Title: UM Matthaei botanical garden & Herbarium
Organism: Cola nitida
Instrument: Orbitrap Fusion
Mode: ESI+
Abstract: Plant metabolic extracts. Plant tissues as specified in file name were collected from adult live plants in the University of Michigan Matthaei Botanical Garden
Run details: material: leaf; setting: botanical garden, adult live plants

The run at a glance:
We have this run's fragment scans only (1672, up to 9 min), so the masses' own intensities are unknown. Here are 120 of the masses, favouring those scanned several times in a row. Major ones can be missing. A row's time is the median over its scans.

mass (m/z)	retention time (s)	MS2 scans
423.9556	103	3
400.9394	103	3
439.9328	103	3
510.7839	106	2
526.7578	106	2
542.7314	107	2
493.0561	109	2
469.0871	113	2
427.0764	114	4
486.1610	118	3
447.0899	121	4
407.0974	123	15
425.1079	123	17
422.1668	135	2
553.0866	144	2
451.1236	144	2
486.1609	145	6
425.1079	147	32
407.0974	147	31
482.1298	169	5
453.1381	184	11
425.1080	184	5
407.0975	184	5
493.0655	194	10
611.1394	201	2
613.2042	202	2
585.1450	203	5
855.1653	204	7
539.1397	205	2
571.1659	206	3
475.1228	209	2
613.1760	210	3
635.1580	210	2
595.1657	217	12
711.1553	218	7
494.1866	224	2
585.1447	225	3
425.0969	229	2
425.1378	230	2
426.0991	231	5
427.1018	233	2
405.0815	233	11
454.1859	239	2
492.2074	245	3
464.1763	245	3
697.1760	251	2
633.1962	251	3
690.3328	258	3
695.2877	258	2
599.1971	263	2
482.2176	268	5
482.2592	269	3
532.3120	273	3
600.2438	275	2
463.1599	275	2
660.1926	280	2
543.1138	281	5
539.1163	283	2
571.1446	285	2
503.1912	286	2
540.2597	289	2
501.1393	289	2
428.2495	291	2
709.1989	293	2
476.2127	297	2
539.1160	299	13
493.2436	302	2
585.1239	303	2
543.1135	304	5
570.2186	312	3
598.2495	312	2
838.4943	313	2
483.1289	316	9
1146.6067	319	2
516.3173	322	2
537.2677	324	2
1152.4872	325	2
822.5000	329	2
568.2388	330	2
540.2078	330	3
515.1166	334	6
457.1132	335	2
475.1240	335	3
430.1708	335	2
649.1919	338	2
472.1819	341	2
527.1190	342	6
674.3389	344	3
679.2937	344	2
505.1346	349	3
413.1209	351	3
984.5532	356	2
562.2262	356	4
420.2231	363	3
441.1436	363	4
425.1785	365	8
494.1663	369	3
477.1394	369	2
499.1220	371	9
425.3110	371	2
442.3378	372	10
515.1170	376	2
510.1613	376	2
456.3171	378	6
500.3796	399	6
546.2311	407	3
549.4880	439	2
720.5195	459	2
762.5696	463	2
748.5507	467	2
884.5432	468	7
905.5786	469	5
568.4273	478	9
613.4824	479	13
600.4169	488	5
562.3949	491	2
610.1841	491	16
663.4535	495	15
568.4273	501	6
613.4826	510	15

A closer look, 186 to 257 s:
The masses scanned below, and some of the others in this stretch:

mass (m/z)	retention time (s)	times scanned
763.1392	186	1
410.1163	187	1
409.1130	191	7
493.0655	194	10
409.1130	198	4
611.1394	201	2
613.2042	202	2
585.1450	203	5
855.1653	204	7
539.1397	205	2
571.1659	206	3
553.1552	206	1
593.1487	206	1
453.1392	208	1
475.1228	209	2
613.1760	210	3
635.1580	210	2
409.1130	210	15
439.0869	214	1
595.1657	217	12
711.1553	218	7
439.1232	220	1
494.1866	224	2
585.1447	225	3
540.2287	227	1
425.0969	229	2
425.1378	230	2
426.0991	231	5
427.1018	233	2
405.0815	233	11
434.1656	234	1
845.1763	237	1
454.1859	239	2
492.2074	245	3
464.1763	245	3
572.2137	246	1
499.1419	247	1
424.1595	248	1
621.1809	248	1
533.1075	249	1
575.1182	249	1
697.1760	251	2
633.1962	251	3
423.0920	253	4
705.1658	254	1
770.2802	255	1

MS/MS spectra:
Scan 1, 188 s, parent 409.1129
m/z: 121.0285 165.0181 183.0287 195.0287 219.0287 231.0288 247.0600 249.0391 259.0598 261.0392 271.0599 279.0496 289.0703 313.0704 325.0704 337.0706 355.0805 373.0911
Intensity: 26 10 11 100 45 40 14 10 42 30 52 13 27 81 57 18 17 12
[M+H]+ of 1,5-anhydro-1-[2,4,6-trihydroxy-3-(4-hydroxybenzoyl)phenyl]-d-glucitol (C19H20O10); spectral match. O=C(c1ccc(O)cc1)c1c(O)cc(O)c(C2OC(CO)C(O)C(O)C2O)c1O A positional isomer or stereoisomer could give the same spectrum.
Peak assignments:
  337.0706 C19H13O6+
  325.0704 C18H13O6+
  313.0704 C17H13O6+
  289.0703 C15H13O6+
  279.0496 C13H11O7+
  271.0599 C15H11O5+
  261.0392 C13H9O6+
  259.0598 C14H11O5+
  249.0391 C12H9O6+
  247.0600 C13H11O5+ (*c1c(O)cc(O)c(C(=O)c2ccc(O)cc2)c1O)
  231.0288 C12H7O5+
  219.0287 C11H7O5+
  195.0287 C9H7O5+
  183.0287 C8H7O5+
  165.0181 C8H5O4+
  121.0285 C7H5O2+ (*C(=O)c1ccc(O)cc1)

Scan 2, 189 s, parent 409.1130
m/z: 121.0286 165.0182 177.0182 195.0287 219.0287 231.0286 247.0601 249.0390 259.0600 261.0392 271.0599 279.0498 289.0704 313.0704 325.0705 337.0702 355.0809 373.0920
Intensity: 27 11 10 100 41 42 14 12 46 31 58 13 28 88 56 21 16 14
Neutral formula C19H20O10 ([M+H]+); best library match 1,5-anhydro-1-[2,4,6-trihydroxy-3-(4-hydroxybenzoyl)phenyl]-d-glucitol, SMILES O=C(c1ccc(O)cc1)c1c(O)cc(O)c(C2OC(CO)C(O)C(O)C2O)c1O.
Peak assignments:
  373.0920 C19H17O8+
  355.0809 C19H15O7+
  337.0702 C19H13O6+
  325.0705 C18H13O6+
  313.0704 C17H13O6+
  289.0704 C15H13O6+
  279.0498 C13H11O7+
  271.0599 C15H11O5+
  261.0392 C13H9O6+
  259.0600 C14H11O5+
  249.0390 C12H9O6+
  247.0601 C13H11O5+ (*c1c(O)cc(O)c(C(=O)c2ccc(O)cc2)c1O)
  231.0286 C12H7O5+
  219.0287 C11H7O5+
  195.0287 C9H7O5+
  177.0182 C9H5O4+
  165.0182 C8H5O4+
  121.0286 C7H5O2+ (*C(=O)c1ccc(O)cc1)

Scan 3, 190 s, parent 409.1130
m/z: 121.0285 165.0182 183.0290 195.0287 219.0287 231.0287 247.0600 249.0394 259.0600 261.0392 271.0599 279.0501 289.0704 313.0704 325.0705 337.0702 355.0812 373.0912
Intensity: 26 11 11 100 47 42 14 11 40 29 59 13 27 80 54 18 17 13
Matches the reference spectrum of 1,5-anhydro-1-[2,4,6-trihydroxy-3-(4-hydroxybenzoyl)phenyl]-d-glucitol. Formula C19H20O10, ion [M+H]+, structure O=C(c1ccc(O)cc1)c1c(O)cc(O)c(C2OC(CO)C(O)C(O)C2O)c1O.
Peak assignments:
  373.0912 C19H17O8+
  355.0812 C19H15O7+
  337.0702 C19H13O6+
  325.0705 C18H13O6+
  313.0704 C17H13O6+
  289.0704 C15H13O6+
  279.0501 C13H11O7+
  271.0599 C15H11O5+
  261.0392 C13H9O6+
  259.0600 C14H11O5+
  249.0394 C12H9O6+
  247.0600 C13H11O5+ (*c1c(O)cc(O)c(C(=O)c2ccc(O)cc2)c1O)
  231.0287 C12H7O5+
  219.0287 C11H7O5+
  195.0287 C9H7O5+
  183.0290 C8H7O5+
  165.0182 C8H5O4+
  121.0285 C7H5O2+ (*C(=O)c1ccc(O)cc1)

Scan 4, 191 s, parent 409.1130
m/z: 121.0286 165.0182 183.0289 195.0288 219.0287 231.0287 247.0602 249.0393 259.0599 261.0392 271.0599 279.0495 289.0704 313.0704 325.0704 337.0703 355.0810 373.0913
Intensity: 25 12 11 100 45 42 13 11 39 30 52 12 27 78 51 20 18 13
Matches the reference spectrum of 1,5-anhydro-1-[2,4,6-trihydroxy-3-(4-hydroxybenzoyl)phenyl]-d-glucitol. Formula C19H20O10, ion [M+H]+, structure O=C(c1ccc(O)cc1)c1c(O)cc(O)c(C2OC(CO)C(O)C(O)C2O)c1O. No standard was run, so an isomer is possible.
Peak assignments:
  373.0913 C19H17O8+
  355.0810 C19H15O7+
  337.0703 C19H13O6+
  325.0704 C18H13O6+
  313.0704 C17H13O6+
  289.0704 C15H13O6+
  279.0495 C13H11O7+
  271.0599 C15H11O5+
  261.0392 C13H9O6+
  259.0599 C14H11O5+
  249.0393 C12H9O6+
  247.0602 C13H11O5+ (*c1c(O)cc(O)c(C(=O)c2ccc(O)cc2)c1O)
  231.0287 C12H7O5+
  219.0287 C11H7O5+
  195.0288 C9H7O5+
  183.0289 C8H7O5+
  165.0182 C8H5O4+
  121.0286 C7H5O2+ (*C(=O)c1ccc(O)cc1)

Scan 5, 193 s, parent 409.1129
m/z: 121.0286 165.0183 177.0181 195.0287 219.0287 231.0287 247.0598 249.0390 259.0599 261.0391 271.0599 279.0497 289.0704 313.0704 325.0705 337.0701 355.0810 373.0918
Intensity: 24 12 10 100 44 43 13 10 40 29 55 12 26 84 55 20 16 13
Putatively 1,5-anhydro-1-[2,4,6-trihydroxy-3-(4-hydroxybenzoyl)phenyl]-d-glucitol (C19H20O10, [M+H]+): O=C(c1ccc(O)cc1)c1c(O)cc(O)c(C2OC(CO)C(O)C(O)C2O)c1O.
Peak assignments:
  373.0918 C19H17O8+
  355.0810 C19H15O7+
  325.0705 C18H13O6+
  313.0704 C17H13O6+
  289.0704 C15H13O6+
  279.0497 C13H11O7+
  271.0599 C15H11O5+
  261.0391 C13H9O6+
  259.0599 C14H11O5+
  249.0390 C12H9O6+
  247.0598 C13H11O5+ (*c1c(O)cc(O)c(C(=O)c2ccc(O)cc2)c1O)
  231.0287 C12H7O5+
  219.0287 C11H7O5+
  195.0287 C9H7O5+
  177.0181 C9H5O4+
  165.0183 C8H5O4+
  121.0286 C7H5O2+ (*C(=O)c1ccc(O)cc1)

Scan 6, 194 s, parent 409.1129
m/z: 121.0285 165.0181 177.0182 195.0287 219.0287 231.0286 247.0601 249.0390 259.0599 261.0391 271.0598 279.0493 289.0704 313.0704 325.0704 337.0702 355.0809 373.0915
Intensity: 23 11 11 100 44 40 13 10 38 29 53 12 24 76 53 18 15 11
Neutral formula C19H20O10 ([M+H]+); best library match 1,5-anhydro-1-[2,4,6-trihydroxy-3-(4-hydroxybenzoyl)phenyl]-d-glucitol, SMILES O=C(c1ccc(O)cc1)c1c(O)cc(O)c(C2OC(CO)C(O)C(O)C2O)c1O.
Peak assignments:
  373.0915 C19H17O8+
  355.0809 C19H15O7+
  337.0702 C19H13O6+
  325.0704 C18H13O6+
  313.0704 C17H13O6+
  289.0704 C15H13O6+
  271.0598 C15H11O5+
  261.0391 C13H9O6+
  259.0599 C14H11O5+
  249.0390 C12H9O6+
  247.0601 C13H11O5+ (*c1c(O)cc(O)c(C(=O)c2ccc(O)cc2)c1O)
  231.0286 C12H7O5+
  219.0287 C11H7O5+
  195.0287 C9H7O5+
  177.0182 C9H5O4+
  165.0181 C8H5O4+
  121.0285 C7H5O2+ (*C(=O)c1ccc(O)cc1)

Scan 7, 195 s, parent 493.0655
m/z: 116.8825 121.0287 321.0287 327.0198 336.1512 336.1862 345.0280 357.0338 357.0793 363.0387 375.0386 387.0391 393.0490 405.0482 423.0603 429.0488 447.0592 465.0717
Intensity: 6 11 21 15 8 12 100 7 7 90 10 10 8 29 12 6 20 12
Neutral losses: CO to 465.0717. Candidate ion formulas, none certain: C22H22ClN2O5S2+, score 0.14. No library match.

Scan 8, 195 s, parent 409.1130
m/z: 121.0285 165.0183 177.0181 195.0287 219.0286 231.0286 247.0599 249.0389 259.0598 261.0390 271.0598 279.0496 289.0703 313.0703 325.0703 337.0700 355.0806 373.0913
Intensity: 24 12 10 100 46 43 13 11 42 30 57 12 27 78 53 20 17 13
C19H20O10, seen as [M+H]+. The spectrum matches 1,5-anhydro-1-[2,4,6-trihydroxy-3-(4-hydroxybenzoyl)phenyl]-d-glucitol, O=C(c1ccc(O)cc1)c1c(O)cc(O)c(C2OC(CO)C(O)C(O)C2O)c1O (MSI level 2).
Peak assignments:
  373.0913 C19H17O8+
  355.0806 C19H15O7+
  325.0703 C18H13O6+
  313.0703 C17H13O6+
  289.0703 C15H13O6+
  279.0496 C13H11O7+
  271.0598 C15H11O5+
  261.0390 C13H9O6+
  259.0598 C14H11O5+
  249.0389 C12H9O6+
  247.0599 C13H11O5+ (*c1c(O)cc(O)c(C(=O)c2ccc(O)cc2)c1O)
  231.0286 C12H7O5+
  219.0286 C11H7O5+
  195.0287 C9H7O5+
  177.0181 C9H5O4+
  165.0183 C8H5O4+
  121.0285 C7H5O2+ (*C(=O)c1ccc(O)cc1)

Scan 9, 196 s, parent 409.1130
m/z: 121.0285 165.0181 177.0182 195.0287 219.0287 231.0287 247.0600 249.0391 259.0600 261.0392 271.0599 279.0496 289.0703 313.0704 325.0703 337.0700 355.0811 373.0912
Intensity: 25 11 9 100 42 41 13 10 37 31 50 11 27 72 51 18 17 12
Level 2: 1,5-anhydro-1-[2,4,6-trihydroxy-3-(4-hydroxybenzoyl)phenyl]-d-glucitol | C19H20O10 | [M+H]+ | c1(O)cc(O)c(C(=O)c2ccc(O)cc2)c(O)c1C1OC(CO)C(O)C(O)C1O.
Peak assignments:
  373.0912 C19H17O8+
  355.0811 C19H15O7+
  325.0703 C18H13O6+
  313.0704 C17H13O6+
  289.0703 C15H13O6+
  279.0496 C13H11O7+
  271.0599 C15H11O5+
  261.0392 C13H9O6+
  259.0600 C14H11O5+
  249.0391 C12H9O6+
  247.0600 C13H11O5+ (*c1c(O)cc(O)c(C(=O)c2ccc(O)cc2)c1O)
  231.0287 C12H7O5+
  219.0287 C11H7O5+
  195.0287 C9H7O5+
  177.0182 C9H5O4+
  165.0181 C8H5O4+
  121.0285 C7H5O2+ (*C(=O)c1ccc(O)cc1)

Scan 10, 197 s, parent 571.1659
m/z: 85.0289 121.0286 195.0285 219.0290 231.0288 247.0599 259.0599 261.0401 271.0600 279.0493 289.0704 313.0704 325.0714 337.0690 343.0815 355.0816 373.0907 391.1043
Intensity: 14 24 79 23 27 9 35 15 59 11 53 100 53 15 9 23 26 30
Likely formula C25H30O15 ([M+H]+, ion C25H31O15+). (p = 0.99).
Peak assignments:
  343.0815 C18H15O7+
  313.0704 C17H13O6+
  289.0704 C15H13O6+
  271.0600 C15H11O5+
  261.0401 C13H9O6+
  259.0599 C14H11O5+
  247.0599 C13H11O5+
  231.0288 C12H7O5+
  219.0290 C11H7O5+
  195.0285 C9H7O5+
  121.0286 C7H5O2+
  85.0289 C4H5O2+
Structure candidates for C25H30O15 [M+H]+, most likely first:
  O=C(c1ccc(O)cc1)c1c(O)cc(OC2OC(CO)C(O)C(O)C2O)c(C2OC(CO)C(O)C(O)C2O)c1O 12%
  something else 88%

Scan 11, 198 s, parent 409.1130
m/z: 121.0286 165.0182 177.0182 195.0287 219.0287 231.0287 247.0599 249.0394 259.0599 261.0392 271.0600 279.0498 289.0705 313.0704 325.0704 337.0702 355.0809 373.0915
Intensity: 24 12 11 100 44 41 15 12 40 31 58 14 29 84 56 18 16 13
Putatively 1,5-anhydro-1-[2,4,6-trihydroxy-3-(4-hydroxybenzoyl)phenyl]-d-glucitol (C19H20O10, [M+H]+): O=C(c1ccc(O)cc1)c1c(O)cc(O)c(C2OC(CO)C(O)C(O)C2O)c1O A positional isomer or stereoisomer could give the same spectrum.
Peak assignments:
  373.0915 C19H17O8+
  355.0809 C19H15O7+
  337.0702 C19H13O6+
  325.0704 C18H13O6+
  313.0704 C17H13O6+
  289.0705 C15H13O6+
  279.0498 C13H11O7+
  271.0600 C15H11O5+
  261.0392 C13H9O6+
  259.0599 C14H11O5+
  249.0394 C12H9O6+
  247.0599 C13H11O5+ (*c1c(O)cc(O)c(C(=O)c2ccc(O)cc2)c1O)
  231.0287 C12H7O5+
  219.0287 C11H7O5+
  195.0287 C9H7O5+
  177.0182 C9H5O4+
  165.0182 C8H5O4+
  121.0286 C7H5O2+ (*C(=O)c1ccc(O)cc1)

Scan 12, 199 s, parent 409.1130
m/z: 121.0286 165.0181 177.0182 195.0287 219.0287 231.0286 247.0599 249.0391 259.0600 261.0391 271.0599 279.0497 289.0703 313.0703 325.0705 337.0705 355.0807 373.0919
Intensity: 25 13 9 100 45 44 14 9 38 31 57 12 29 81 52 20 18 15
[M+H]+, C19H20O10, O=C(c1ccc(O)cc1)c1c(O)cc(O)c(C2OC(CO)C(O)C(O)C2O)c1O, 1,5-anhydro-1-[2,4,6-trihydroxy-3-(4-hydroxybenzoyl)phenyl]-d-glucitol [level 2].
Peak assignments:
  373.0919 C19H17O8+
  355.0807 C19H15O7+
  337.0705 C19H13O6+
  325.0705 C18H13O6+
  313.0703 C17H13O6+
  289.0703 C15H13O6+
  279.0497 C13H11O7+
  271.0599 C15H11O5+
  261.0391 C13H9O6+
  259.0600 C14H11O5+
  249.0391 C12H9O6+
  247.0599 C13H11O5+ (*c1c(O)cc(O)c(C(=O)c2ccc(O)cc2)c1O)
  231.0286 C12H7O5+
  219.0287 C11H7O5+
  195.0287 C9H7O5+
  177.0182 C9H5O4+
  165.0181 C8H5O4+
  121.0286 C7H5O2+ (*C(=O)c1ccc(O)cc1)

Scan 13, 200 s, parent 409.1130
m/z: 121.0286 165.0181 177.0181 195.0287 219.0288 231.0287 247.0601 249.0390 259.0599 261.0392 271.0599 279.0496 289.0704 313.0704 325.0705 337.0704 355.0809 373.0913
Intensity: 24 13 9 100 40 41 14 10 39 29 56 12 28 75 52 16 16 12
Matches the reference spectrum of 1,5-anhydro-1-[2,4,6-trihydroxy-3-(4-hydroxybenzoyl)phenyl]-d-glucitol. Formula C19H20O10, ion [M+H]+, structure OCC1OC(c2c(O)cc(O)c(C(=O)c3ccc(O)cc3)c2O)C(O)C(O)C1O.
Peak assignments:
  373.0913 C19H17O8+
  355.0809 C19H15O7+
  337.0704 C19H13O6+
  325.0705 C18H13O6+
  313.0704 C17H13O6+
  289.0704 C15H13O6+
  279.0496 C13H11O7+
  271.0599 C15H11O5+
  261.0392 C13H9O6+
  259.0599 C14H11O5+
  249.0390 C12H9O6+
  247.0601 C13H11O5+ (*c1c(O)cc(O)c(C(=O)c2ccc(O)cc2)c1O)
  231.0287 C12H7O5+
  219.0288 C11H7O5+
  195.0287 C9H7O5+
  177.0181 C9H5O4+
  165.0181 C8H5O4+
  121.0286 C7H5O2+ (*C(=O)c1ccc(O)cc1)

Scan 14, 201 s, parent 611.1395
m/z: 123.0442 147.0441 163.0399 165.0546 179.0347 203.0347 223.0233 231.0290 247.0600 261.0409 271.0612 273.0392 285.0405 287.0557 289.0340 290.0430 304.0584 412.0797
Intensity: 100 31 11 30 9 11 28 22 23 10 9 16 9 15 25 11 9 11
Likely formula C30H26O14 ([M+H]+, ion C30H27O14+). (p = 0.81).
Peak assignments:
  412.0797 C21H16O9+•
  290.0430 C14H10O7+•
  289.0340 C14H9O7+
  287.0557 C15H11O6+
  285.0405 C15H9O6+
  273.0392 C14H9O6+
  271.0612 C15H11O5+
  247.0600 C13H11O5+
  231.0290 C12H7O5+
  223.0233 C10H7O6+
  203.0347 C11H7O4+
  179.0347 C9H7O4+
  165.0546 C9H9O3+
  163.0399 C9H7O3+
  147.0441 C9H7O2+
  123.0442 C7H7O2+

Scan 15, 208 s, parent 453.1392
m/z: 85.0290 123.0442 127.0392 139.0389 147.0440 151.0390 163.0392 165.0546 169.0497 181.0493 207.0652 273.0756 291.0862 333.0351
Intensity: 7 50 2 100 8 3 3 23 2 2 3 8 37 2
[M+H]+ of C21H24O11; a weak lead is Catechin 7-O-glucopyranoside, OCC1OC(Oc2cc(O)c3c(c2)OC(c2ccc(O)c(O)c2)C(O)C3)C(O)C(O)C1O or something close to it. (p = 0.50).
Peak assignments:
  291.0862 C15H15O6+
  273.0756 C15H13O5+
  165.0546 C9H9O3+
  147.0440 C9H7O2+
  139.0389 C7H7O3+
  123.0442 C7H7O2+
  85.0290 C4H5O2+

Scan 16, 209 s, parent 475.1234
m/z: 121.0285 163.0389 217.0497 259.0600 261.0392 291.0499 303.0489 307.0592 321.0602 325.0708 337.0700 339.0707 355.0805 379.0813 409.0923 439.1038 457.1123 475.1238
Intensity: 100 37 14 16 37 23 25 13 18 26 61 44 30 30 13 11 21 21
Comes out with scan 15, and together they fit one molecule, C21H24O11, as [M+H]+ there and [M+Na]+ here. Going by this scan only: The ion is C23H23O11+. (p = 1.00).
Peak assignments:
  475.1238 C23H23O11+ (precursor)
  457.1123 C23H21O10+
  439.1038 C23H19O9+
  409.0923 C22H17O8+
  379.0813 C21H15O7+
  339.0707 C15H15O9+
  325.0708 C18H13O6+
  321.0602 C15H13O8+
  291.0499 C14H11O7+
  261.0392 C13H9O6+
  259.0600 C14H11O5+
  217.0497 C12H9O4+
  163.0389 C9H7O3+
  121.0285 C7H5O2+

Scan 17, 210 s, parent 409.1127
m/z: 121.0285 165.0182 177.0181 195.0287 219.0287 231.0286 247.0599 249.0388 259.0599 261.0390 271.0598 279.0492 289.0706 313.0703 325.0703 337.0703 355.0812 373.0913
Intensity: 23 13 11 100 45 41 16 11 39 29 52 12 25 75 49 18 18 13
Putatively 1,5-anhydro-1-[2,4,6-trihydroxy-3-(4-hydroxybenzoyl)phenyl]-d-glucitol (C19H20O10, [M+H]+): O=C(c1ccc(O)cc1)c1c(O)cc(O)c(C2OC(CO)C(O)C(O)C2O)c1O.
Peak assignments:
  373.0913 C19H17O8+
  355.0812 C19H15O7+
  337.0703 C19H13O6+
  325.0703 C18H13O6+
  313.0703 C17H13O6+
  289.0706 C15H13O6+
  271.0598 C15H11O5+
  261.0390 C13H9O6+
  259.0599 C14H11O5+
  249.0388 C12H9O6+
  247.0599 C13H11O5+ (*c1c(O)cc(O)c(C(=O)c2ccc(O)cc2)c1O)
  231.0286 C12H7O5+
  219.0287 C11H7O5+
  195.0287 C9H7O5+
  177.0181 C9H5O4+
  165.0182 C8H5O4+
  121.0285 C7H5O2+ (*C(=O)c1ccc(O)cc1)

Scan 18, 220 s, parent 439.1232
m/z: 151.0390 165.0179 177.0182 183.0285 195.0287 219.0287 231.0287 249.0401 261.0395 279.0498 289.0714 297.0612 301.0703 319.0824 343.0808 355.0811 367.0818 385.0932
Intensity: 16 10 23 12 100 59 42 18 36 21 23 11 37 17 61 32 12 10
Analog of 1,5-anhydro-1-[2,4,6-trihydroxy-3-(4-hydroxybenzoyl)phenyl]-d-glucitol (O=C(c1ccc(O)cc1)c1c(O)cc(O)c(C2OC(CO)C(O)C(O)C2O)c1O); mass difference +30.0106, +CH2O. (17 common, 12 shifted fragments) Likely C20H22O11, observed as [M+H]+. The scaffold is a hypothesis.
Peak assignments:
  385.0932 C20H17O8+
  367.0818 C20H15O7+
  355.0811 C19H15O7+
  343.0808 C18H15O7+
  319.0824 C16H15O7+
  301.0703 C16H13O6+
  297.0612 C13H13O8+
  289.0714 C15H13O6+
  279.0498 C13H11O7+
  261.0395 C13H9O6+
  249.0401 C12H9O6+
  231.0287 C12H7O5+
  219.0287 C11H7O5+
  195.0287 C9H7O5+
  183.0285 C8H7O5+
  177.0182 C9H5O4+
  165.0179 C8H5O4+
  151.0390 C8H7O3+

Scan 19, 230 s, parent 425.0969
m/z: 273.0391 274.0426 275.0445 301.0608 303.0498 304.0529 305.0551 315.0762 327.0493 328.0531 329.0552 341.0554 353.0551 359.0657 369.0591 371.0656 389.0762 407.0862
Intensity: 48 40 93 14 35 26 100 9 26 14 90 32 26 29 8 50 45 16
Neutral losses: H2O to 407.0862, 2 H2O to 389.0762, 3 H2O to 371.0656. Candidate ion formulas, none certain: C16H26ClN2O5S2+, score 0.14. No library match.

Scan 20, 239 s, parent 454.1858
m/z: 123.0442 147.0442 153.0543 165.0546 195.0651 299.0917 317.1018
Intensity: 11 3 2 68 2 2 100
Best ion formula, uncertain: C25H28NO7+. (p = 0.73).
Peak assignments:
  317.1018 C17H17O6+
  165.0546 C9H9O3+
  123.0442 C7H7O2+

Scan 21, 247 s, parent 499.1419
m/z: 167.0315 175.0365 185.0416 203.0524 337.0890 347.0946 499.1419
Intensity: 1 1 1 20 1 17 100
Likely formula C20H28O13 ([M+Na]+, ion C20H28NaO13+). (p = 0.94).
Peak assignments:
  499.1419 C20H28NaO13+ (precursor)
  347.0946 C12H20NaO10+
  203.0524 C6H12NaO6+
  175.0365 C8H8NaO3+
  167.0315 C6H8NaO4+

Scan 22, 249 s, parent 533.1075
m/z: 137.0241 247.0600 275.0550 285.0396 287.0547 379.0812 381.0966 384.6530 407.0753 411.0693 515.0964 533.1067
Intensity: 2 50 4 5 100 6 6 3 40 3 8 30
Likely formula C28H20O11 ([M+H]+, ion C28H21O11+). (p = 0.78).
Peak assignments:
  533.1067 C28H21O11+ (precursor)
  515.0964 C28H19O10+
  381.0966 C21H17O7+
  379.0812 C21H15O7+
  287.0547 C15H11O6+
  285.0396 C15H9O6+
  247.0600 C13H11O5+

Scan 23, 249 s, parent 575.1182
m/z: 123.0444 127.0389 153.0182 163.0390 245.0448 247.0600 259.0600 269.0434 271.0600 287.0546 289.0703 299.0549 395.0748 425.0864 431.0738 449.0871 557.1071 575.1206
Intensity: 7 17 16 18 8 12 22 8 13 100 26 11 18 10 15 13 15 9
Likely formula C30H22O12 ([M+H]+, ion C30H23O12+). (p = 0.96).
Peak assignments:
  575.1206 C30H23O12+ (precursor)
  557.1071 C30H21O11+
  449.0871 C24H17O9+
  425.0864 C22H17O9+
  299.0549 C16H11O6+
  289.0703 C15H13O6+
  287.0546 C15H11O6+
  271.0600 C15H11O5+
  259.0600 C14H11O5+
  247.0600 C13H11O5+
  245.0448 C13H9O5+
  163.0390 C9H7O3+
  153.0182 C7H5O4+
  127.0389 C6H7O3+
  123.0444 C7H7O2+
Structure candidates for C30H22O12 [M+H]+, most likely first:
  O=C1Cc2c(O)cc3c(c2OC1c1ccc(O)c(O)c1)C1c2c(O)cc(O)cc2OC(c2ccc(O)c(O)c2)(O3)C1O (in silico) 6%
  O=C1Cc2c(O)cc(O)c(C3C(=O)C(c4ccc(O)c(O)c4)Oc4cc(O)cc(O)c43)c2OC1c1ccc(O)c(O)c1 4%
  something else 90%

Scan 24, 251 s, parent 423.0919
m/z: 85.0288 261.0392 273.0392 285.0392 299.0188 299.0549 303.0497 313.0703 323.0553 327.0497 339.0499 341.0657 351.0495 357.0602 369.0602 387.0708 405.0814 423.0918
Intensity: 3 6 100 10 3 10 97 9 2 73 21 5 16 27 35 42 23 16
C19H18O11, seen as [M+H]+. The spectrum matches Mangiferin, O=c1c2cc(O)c(O)cc2oc2cc(O)c(C3OC(CO)C(O)C(O)C3O)c(O)c12 (MSI level 2).
Peak assignments:
  423.0918 C19H19O11+ (precursor)
  405.0814 C19H17O10+
  387.0708 C19H15O9+
  369.0602 C19H13O8+
  357.0602 C18H13O8+
  351.0495 C19H11O7+
  341.0657 C18H13O7+
  339.0499 C18H11O7+
  327.0497 C17H11O7+
  323.0553 C18H11O6+
  313.0703 C17H13O6+
  303.0497 C15H11O7+
  299.0549 C16H11O6+
  285.0392 C15H9O6+
  273.0392 C14H9O6+
  261.0392 C13H9O6+ (*c1c(O)cc2oc3cc(O)c(O)cc3c(=O)c2c1O)
  85.0288 C4H5O2+

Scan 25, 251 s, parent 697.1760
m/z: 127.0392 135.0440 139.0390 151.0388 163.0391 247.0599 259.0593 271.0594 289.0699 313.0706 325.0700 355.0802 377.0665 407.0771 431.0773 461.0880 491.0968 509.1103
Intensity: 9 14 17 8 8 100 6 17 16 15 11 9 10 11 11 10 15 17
Likely formula C34H32O16 ([M+H]+, ion C34H33O16+). (p = 0.93).
Peak assignments:
  491.0968 C26H19O10+
  461.0880 C25H17O9+
  431.0773 C24H15O8+
  407.0771 C22H15O8+
  377.0665 C21H13O7+
  313.0706 C17H13O6+
  247.0599 C13H11O5+
  163.0391 C9H7O3+
  151.0388 C8H7O3+
  139.0390 C7H7O3+
  135.0440 C8H7O2+
  127.0392 C6H7O3+

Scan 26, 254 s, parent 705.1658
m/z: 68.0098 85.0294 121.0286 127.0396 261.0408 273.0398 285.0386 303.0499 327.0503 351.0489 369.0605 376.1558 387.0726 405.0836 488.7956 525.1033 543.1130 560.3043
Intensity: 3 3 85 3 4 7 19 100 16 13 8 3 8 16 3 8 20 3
Likely formula C32H32O18 ([M+H]+, ion C32H33O18+). (p = 0.99).
Peak assignments:
  543.1130 C26H23O13+
  525.1033 C26H21O12+
  405.0836 C19H17O10+
  387.0726 C19H15O9+
  369.0605 C19H13O8+
  327.0503 C17H11O7+
  303.0499 C15H11O7+
  273.0398 C14H9O6+
  121.0286 C7H5O2+

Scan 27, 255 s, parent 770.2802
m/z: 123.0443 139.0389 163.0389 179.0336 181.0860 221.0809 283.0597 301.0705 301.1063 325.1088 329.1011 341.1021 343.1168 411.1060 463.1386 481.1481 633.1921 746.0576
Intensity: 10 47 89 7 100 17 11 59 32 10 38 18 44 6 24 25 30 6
Small ions: 139.0389 C7H7O3+, 123.0443 C7H7O2+. Formula: undetermined. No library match.

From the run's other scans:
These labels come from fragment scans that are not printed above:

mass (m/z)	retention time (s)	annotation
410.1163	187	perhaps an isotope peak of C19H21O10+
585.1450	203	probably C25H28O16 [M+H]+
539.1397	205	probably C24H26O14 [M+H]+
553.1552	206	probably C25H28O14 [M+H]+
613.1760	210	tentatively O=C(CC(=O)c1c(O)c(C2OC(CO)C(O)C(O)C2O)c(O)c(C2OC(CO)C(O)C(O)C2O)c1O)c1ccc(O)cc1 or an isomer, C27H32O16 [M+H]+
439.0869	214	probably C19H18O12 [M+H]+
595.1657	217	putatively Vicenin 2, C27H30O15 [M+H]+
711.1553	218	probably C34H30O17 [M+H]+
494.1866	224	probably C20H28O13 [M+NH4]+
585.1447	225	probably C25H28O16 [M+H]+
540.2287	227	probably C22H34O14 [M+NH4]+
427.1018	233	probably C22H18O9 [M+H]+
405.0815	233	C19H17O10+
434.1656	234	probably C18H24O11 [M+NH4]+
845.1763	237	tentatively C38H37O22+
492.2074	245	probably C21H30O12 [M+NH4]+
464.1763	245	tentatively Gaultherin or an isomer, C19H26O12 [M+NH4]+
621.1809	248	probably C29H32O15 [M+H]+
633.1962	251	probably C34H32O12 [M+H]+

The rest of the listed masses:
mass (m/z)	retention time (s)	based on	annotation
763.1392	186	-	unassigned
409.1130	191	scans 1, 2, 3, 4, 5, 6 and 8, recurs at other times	putatively 1,5-anhydro-1-[2,4,6-trihydroxy-3-(4-hydroxybenzoyl)phenyl]-d-glucitol, C19H20O10 [M+H]+ (perhaps background, or a peak's tail)
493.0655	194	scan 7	unassigned
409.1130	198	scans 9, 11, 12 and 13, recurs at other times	putatively 1,5-anhydro-1-[2,4,6-trihydroxy-3-(4-hydroxybenzoyl)phenyl]-d-glucitol, C19H20O10 [M+H]+ (perhaps background, or a peak's tail)
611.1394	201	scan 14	probably C30H26O14 [M+H]+
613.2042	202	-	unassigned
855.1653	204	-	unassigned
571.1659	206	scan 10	probably C25H30O15 [M+H]+
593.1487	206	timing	probably [M+Na]+ of the molecule that gives 571.1659 (C25H30O15)
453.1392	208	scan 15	tentatively Catechin 7-O-glucopyranoside or an isomer, C21H24O11 [M+H]+
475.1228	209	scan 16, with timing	C23H23O11+, though it may just be [M+Na]+ of the molecule that gives 453.1392 (tentatively Catechin 7-O-glucopyranoside or an isomer)
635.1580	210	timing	probably [M+Na]+ of the molecule that gives 613.1760 (C27H32O16)
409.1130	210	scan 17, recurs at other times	putatively 1,5-anhydro-1-[2,4,6-trihydroxy-3-(4-hydroxybenzoyl)phenyl]-d-glucitol, C19H20O10 [M+H]+ (perhaps background, or a peak's tail)
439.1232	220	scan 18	probably C20H22O11 [M+H]+
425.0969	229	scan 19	unassigned
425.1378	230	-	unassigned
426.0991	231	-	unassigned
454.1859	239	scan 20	tentatively C25H28NO7+
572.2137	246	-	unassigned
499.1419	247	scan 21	probably C20H28O13 [M+Na]+
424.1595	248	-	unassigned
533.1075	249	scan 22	probably C28H20O11 [M+H]+
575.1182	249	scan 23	probably C30H22O12 [M+H]+
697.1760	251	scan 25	probably C34H32O16 [M+H]+
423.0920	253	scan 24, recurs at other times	putatively Mangiferin, C19H18O11 [M+H]+ (perhaps background, or a peak's tail)
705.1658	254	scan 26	probably C32H32O18 [M+H]+
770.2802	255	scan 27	unassigned

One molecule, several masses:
- At 206 s, 2 masses probably come from one molecule, C25H30O15: 571.1659 [M+H]+ and 593.1487 [M+Na]+.
- At 210 s, 2 masses probably come from one molecule, tentatively O=C(CC(=O)c1c(O)c(C2OC(CO)C(O)C(O)C2O)c(O)c(C2OC(CO)C(O)C(O)C2O)c1O)c1ccc(O)cc1 or an isomer (C27H32O16): 613.1760 [M+H]+ and 635.1580 [M+Na]+.